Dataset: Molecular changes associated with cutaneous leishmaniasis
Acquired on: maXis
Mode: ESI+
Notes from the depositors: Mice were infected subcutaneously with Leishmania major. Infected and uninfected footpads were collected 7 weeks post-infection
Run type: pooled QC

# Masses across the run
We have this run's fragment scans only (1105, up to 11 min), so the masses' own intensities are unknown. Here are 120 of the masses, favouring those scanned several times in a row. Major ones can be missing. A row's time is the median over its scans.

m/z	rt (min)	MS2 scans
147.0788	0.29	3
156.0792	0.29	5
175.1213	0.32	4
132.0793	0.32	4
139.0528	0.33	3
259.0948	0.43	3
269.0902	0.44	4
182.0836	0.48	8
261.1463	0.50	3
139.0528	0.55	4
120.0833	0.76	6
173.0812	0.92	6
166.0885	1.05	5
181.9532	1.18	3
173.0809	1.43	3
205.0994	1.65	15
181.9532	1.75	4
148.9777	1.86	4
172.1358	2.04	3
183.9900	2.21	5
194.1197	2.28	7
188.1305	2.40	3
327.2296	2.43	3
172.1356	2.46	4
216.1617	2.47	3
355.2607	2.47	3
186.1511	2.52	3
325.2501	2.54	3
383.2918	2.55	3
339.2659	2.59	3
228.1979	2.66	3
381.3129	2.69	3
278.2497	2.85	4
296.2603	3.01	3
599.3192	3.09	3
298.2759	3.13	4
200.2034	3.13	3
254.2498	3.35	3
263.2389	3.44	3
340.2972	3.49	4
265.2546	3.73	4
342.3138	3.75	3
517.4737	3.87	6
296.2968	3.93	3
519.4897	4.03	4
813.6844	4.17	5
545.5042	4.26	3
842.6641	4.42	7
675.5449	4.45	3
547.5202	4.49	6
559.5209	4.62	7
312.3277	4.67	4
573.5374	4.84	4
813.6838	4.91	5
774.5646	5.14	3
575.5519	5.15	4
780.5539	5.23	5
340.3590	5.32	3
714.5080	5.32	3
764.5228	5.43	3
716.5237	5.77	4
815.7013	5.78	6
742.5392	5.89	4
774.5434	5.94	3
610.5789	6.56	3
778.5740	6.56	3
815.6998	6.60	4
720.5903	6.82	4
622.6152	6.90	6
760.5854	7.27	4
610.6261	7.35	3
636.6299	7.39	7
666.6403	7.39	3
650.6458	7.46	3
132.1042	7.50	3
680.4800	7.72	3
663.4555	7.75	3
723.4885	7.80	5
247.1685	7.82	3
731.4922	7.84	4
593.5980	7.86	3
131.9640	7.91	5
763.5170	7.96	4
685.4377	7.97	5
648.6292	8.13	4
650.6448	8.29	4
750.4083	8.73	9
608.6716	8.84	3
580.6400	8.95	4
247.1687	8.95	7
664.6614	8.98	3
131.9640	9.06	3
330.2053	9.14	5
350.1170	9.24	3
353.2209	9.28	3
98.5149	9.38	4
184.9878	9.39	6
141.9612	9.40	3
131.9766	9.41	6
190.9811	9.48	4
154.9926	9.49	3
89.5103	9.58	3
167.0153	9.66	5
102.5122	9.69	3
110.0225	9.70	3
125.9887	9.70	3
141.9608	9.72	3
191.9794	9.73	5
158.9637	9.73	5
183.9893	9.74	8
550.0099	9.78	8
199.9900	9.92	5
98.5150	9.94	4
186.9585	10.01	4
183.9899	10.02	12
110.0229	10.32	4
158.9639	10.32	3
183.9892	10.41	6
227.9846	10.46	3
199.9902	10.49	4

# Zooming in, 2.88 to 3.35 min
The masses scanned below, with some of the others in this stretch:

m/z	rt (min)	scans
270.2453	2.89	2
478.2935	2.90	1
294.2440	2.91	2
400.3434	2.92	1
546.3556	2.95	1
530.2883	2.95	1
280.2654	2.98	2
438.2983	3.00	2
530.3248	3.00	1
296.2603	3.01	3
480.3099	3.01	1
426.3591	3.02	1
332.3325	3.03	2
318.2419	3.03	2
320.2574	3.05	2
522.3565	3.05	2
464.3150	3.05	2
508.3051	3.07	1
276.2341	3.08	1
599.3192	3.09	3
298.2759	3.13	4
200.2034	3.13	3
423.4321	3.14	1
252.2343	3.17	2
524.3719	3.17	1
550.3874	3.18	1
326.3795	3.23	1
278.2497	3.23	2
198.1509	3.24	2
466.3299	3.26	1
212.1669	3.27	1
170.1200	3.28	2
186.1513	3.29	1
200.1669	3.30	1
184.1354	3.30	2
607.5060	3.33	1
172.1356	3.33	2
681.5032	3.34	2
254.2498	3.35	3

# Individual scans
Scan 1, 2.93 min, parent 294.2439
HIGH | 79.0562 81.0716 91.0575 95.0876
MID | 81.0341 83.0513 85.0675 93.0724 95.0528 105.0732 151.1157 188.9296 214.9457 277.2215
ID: Composition C18H32NO2+; not identified further. Some main peaks are unassigned, so the spectrum may be mixed.

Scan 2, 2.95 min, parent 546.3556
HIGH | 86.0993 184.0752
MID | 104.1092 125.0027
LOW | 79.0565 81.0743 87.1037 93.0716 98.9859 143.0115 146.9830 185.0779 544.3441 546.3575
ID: Tentatively the lipid LPC 20:3 (C28H52NO7P, [M+H]+). Estimated probability 0.61.

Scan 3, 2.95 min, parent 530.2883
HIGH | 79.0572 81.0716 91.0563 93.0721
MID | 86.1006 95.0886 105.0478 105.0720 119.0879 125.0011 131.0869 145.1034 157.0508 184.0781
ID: Composition C26H45NO8P+; not identified further. Some main peaks are unassigned, so the spectrum may be mixed.

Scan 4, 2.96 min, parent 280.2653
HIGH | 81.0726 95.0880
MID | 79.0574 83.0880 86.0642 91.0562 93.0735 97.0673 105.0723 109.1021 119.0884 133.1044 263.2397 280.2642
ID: Tentative composition C18H34NO+. This scan alone may not settle the call. Some main peaks are unassigned, so the spectrum may be mixed.

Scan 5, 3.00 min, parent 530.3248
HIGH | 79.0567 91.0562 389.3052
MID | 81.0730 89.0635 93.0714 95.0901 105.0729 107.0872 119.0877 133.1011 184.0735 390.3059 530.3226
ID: Tentative composition C27H49NO7P+. This scan alone may not settle the call. Some main peaks are unassigned, so the spectrum may be mixed.

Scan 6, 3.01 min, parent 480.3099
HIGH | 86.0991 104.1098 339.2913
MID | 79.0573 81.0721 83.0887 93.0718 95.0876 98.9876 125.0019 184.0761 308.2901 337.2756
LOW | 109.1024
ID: Composition C23H47NO7P+; not identified further.

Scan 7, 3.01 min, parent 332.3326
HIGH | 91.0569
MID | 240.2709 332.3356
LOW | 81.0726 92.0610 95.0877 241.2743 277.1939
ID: Tentative composition C23H42N+. This scan alone may not settle the call. Some main peaks are unassigned, so the spectrum may be mixed.

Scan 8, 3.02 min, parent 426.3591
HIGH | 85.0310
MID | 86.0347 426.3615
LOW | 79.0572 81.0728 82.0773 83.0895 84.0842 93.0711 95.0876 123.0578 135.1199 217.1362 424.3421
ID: Composition C25H48NO4+; not identified further. Some main peaks are unassigned, so the spectrum may be mixed.

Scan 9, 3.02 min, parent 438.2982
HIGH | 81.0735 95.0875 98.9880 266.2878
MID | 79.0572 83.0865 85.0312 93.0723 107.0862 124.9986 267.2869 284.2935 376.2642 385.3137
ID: Composition C21H45NO6P+; not identified further. This scan alone may not settle the call. Some main peaks are unassigned, so the spectrum may be mixed.

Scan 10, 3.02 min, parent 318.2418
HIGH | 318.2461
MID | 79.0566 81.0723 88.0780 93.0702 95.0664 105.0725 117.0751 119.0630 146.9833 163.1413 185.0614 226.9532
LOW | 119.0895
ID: Tentative composition C20H32NO2+. Some main peaks are unassigned, so the spectrum may be mixed.

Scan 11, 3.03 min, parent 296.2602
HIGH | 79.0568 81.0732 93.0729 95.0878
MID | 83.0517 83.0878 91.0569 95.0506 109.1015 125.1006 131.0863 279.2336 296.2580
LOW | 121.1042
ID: Tentative composition C18H34NO2+. This ion alone may not settle the call. Some main peaks are unassigned, so the spectrum may be mixed.

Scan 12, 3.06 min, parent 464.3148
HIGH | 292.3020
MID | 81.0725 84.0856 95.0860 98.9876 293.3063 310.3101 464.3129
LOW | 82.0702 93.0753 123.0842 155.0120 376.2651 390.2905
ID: Tentatively the lipid LPE O-18:2 (C23H46NO6P, [M+H]+). Estimated probability 0.67.
Peaks: 95.0860 C7H11+; 292.3020 C20H38N+; 310.3101 C20H40NO+; 464.3129 precursor

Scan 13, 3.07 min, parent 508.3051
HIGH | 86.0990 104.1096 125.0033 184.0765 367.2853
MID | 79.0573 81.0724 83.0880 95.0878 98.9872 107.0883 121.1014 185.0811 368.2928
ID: Tentative composition C24H47NO8P+. This scan alone may not settle the call.

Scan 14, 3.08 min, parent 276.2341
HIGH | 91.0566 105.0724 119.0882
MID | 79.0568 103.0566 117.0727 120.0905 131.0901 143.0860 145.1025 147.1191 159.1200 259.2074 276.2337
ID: Tentative composition C18H30NO+. This spectrum alone may not be enough to confirm it. Some main peaks are unassigned, so the spectrum may be mixed.

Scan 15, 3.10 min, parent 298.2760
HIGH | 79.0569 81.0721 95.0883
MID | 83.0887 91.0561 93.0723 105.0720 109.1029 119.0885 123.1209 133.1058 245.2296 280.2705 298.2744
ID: Tentative composition C18H36NO2+. This scan alone may not settle the call. Some main peaks are unassigned, so the spectrum may be mixed.

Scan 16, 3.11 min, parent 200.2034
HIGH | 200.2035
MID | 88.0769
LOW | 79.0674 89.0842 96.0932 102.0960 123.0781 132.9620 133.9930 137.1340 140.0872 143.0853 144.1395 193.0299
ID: Fragments with one fitting formula: 144.1395 C8H18NO+, 88.0769 C4H10NO+.

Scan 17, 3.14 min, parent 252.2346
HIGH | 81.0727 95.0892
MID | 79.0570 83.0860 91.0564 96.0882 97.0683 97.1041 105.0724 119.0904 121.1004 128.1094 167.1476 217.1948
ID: Tentative composition C16H30NO+. This scan alone may not settle the call. Some main peaks are unassigned, so the spectrum may be mixed.

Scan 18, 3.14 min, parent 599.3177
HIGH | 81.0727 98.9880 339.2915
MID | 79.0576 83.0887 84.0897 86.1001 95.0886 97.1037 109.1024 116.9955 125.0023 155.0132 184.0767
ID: Tentative composition C27H52O12P+. This scan alone may not settle the call. Some main peaks are unassigned, so the spectrum may be mixed.

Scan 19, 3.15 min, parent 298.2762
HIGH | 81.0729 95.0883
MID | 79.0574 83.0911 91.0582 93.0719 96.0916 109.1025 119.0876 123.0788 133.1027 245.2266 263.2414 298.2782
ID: Tentative composition C18H36NO2+. This scan alone may not settle the call. Some main peaks are unassigned, so the spectrum may be mixed.

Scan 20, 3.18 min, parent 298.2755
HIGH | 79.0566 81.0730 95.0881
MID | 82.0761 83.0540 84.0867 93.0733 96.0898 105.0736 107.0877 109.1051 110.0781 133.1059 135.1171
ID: Tentative composition C18H36NO2+. This ion alone may not settle the call. Some main peaks are unassigned, so the spectrum may be mixed.

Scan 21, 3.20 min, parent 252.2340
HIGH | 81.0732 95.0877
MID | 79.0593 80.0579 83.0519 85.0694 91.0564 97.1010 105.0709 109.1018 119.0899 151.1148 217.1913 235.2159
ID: Tentative composition C16H30NO+. This scan alone may not settle the call. Some main peaks are unassigned, so the spectrum may be mixed.

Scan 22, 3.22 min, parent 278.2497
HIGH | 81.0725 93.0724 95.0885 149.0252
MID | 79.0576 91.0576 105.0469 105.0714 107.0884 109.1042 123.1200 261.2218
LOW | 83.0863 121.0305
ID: Composition C18H32NO+; not identified further. Some main peaks are unassigned, so the spectrum may be mixed.

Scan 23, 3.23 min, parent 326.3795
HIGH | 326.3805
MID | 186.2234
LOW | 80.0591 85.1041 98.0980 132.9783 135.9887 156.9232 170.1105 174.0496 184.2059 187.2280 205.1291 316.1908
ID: [M]+ of C22H48N; a weak lead is Didecyl-dimethylammonium, CCCCCCCCCC[N+](C)(C)CCCCCCCCCC or something close to it. Estimated probability 0.56. Likely class: Organonitrogen compounds.
Peaks: 184.2059 C12H26N+; 186.2234 C12H28N+; 326.3805 precursor

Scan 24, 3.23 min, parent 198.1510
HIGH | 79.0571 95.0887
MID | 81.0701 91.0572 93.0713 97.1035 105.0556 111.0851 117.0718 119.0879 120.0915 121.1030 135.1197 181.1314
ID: Fragments with one fitting formula: 93.0713 C7H9+, 81.0701 C6H9+.

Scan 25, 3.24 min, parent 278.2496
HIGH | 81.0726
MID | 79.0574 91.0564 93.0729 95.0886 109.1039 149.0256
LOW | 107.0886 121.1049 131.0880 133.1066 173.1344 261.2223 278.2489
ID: Composition C18H32NO+; not identified further. This scan alone may not settle the call. Some main peaks are unassigned, so the spectrum may be mixed.

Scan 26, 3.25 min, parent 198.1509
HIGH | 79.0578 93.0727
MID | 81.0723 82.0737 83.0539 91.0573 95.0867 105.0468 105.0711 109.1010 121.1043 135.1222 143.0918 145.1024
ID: Fragments with one fitting formula: 95.0867 C7H11+.

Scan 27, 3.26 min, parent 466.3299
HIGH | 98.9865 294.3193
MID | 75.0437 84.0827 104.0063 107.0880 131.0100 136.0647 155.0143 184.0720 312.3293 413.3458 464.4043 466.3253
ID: Tentative composition C23H49NO6P+.

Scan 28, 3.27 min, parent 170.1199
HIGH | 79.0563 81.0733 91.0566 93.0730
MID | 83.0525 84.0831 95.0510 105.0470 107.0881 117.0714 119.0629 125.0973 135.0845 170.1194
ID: Losses from the precursor: C3H9NO2 to 79.0563. Fragments with one fitting formula: 125.0973 C8H13O+.

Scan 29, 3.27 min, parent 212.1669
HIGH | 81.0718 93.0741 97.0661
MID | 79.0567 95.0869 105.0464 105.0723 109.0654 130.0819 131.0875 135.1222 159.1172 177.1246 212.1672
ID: Fragments with one fitting formula: 97.0661 C6H9O+, 95.0869 C7H11+.

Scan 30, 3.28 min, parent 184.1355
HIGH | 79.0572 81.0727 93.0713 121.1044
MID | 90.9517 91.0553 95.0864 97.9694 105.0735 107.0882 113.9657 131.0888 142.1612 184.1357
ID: Losses from the precursor: C3H9NO2 to 93.0713. Fragments with one fitting formula: 95.0864 C7H11+, 93.0713 C7H9+.

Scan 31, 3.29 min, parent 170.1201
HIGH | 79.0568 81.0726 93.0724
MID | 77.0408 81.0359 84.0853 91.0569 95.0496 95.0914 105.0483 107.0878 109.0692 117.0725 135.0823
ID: Losses from the precursor: H2O + NH3 to 135.0823, C3H9NO2 to 79.0568.

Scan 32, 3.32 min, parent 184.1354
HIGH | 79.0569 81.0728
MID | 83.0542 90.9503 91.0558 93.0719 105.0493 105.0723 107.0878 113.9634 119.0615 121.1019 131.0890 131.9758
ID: Losses from the precursor: C3H9NO2 to 93.0719. Fragments with one fitting formula: 121.1019 C9H13+.

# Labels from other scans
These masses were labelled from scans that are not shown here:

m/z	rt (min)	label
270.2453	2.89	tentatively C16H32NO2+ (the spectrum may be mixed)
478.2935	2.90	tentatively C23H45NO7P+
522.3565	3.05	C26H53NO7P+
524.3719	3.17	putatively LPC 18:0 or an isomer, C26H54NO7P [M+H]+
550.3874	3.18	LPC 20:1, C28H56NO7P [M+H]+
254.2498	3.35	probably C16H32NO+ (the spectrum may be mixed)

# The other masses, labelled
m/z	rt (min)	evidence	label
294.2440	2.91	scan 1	probably C18H32NO2+ (the spectrum may be mixed)
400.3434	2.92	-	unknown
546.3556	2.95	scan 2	tentatively LPC 20:3, C28H52NO7P [M+H]+
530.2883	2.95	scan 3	probably C26H45NO8P+ (the spectrum may be mixed)
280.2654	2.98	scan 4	tentatively C18H34NO+ (the spectrum may be mixed)
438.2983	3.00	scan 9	probably C21H45NO6P+ (the spectrum may be mixed)
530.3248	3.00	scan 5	tentatively C27H49NO7P+ (the spectrum may be mixed)
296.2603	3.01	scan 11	tentatively C18H34NO2+ (the spectrum may be mixed)
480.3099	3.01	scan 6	probably C23H47NO7P+
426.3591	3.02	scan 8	probably C25H48NO4+ (the spectrum may be mixed)
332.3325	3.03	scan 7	tentatively C23H42N+ (the spectrum may be mixed)
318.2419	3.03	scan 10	tentatively C20H32NO2+ (the spectrum may be mixed)
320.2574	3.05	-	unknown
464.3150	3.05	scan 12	tentatively LPE O-18:2, C23H46NO6P [M+H]+
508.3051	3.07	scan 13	tentatively C24H47NO8P+
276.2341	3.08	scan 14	tentatively C18H30NO+ (the spectrum may be mixed)
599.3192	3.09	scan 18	tentatively C27H52O12P+ (the spectrum may be mixed)
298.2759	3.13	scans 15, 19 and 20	tentatively C18H36NO2+ (the spectrum may be mixed)
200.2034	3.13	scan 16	unknown
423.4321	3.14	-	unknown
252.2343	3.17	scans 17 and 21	tentatively C16H30NO+ (the spectrum may be mixed)
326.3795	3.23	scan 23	tentatively Didecyl-dimethylammonium or an isomer, C22H48N [M]+, usually a lab contaminant
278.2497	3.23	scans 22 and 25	probably C18H32NO+ (the spectrum may be mixed)
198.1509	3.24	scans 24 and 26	unknown
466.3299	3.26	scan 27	tentatively C23H49NO6P+
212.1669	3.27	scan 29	unknown
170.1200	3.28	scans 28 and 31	unknown
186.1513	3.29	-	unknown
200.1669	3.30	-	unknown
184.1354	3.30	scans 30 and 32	unknown
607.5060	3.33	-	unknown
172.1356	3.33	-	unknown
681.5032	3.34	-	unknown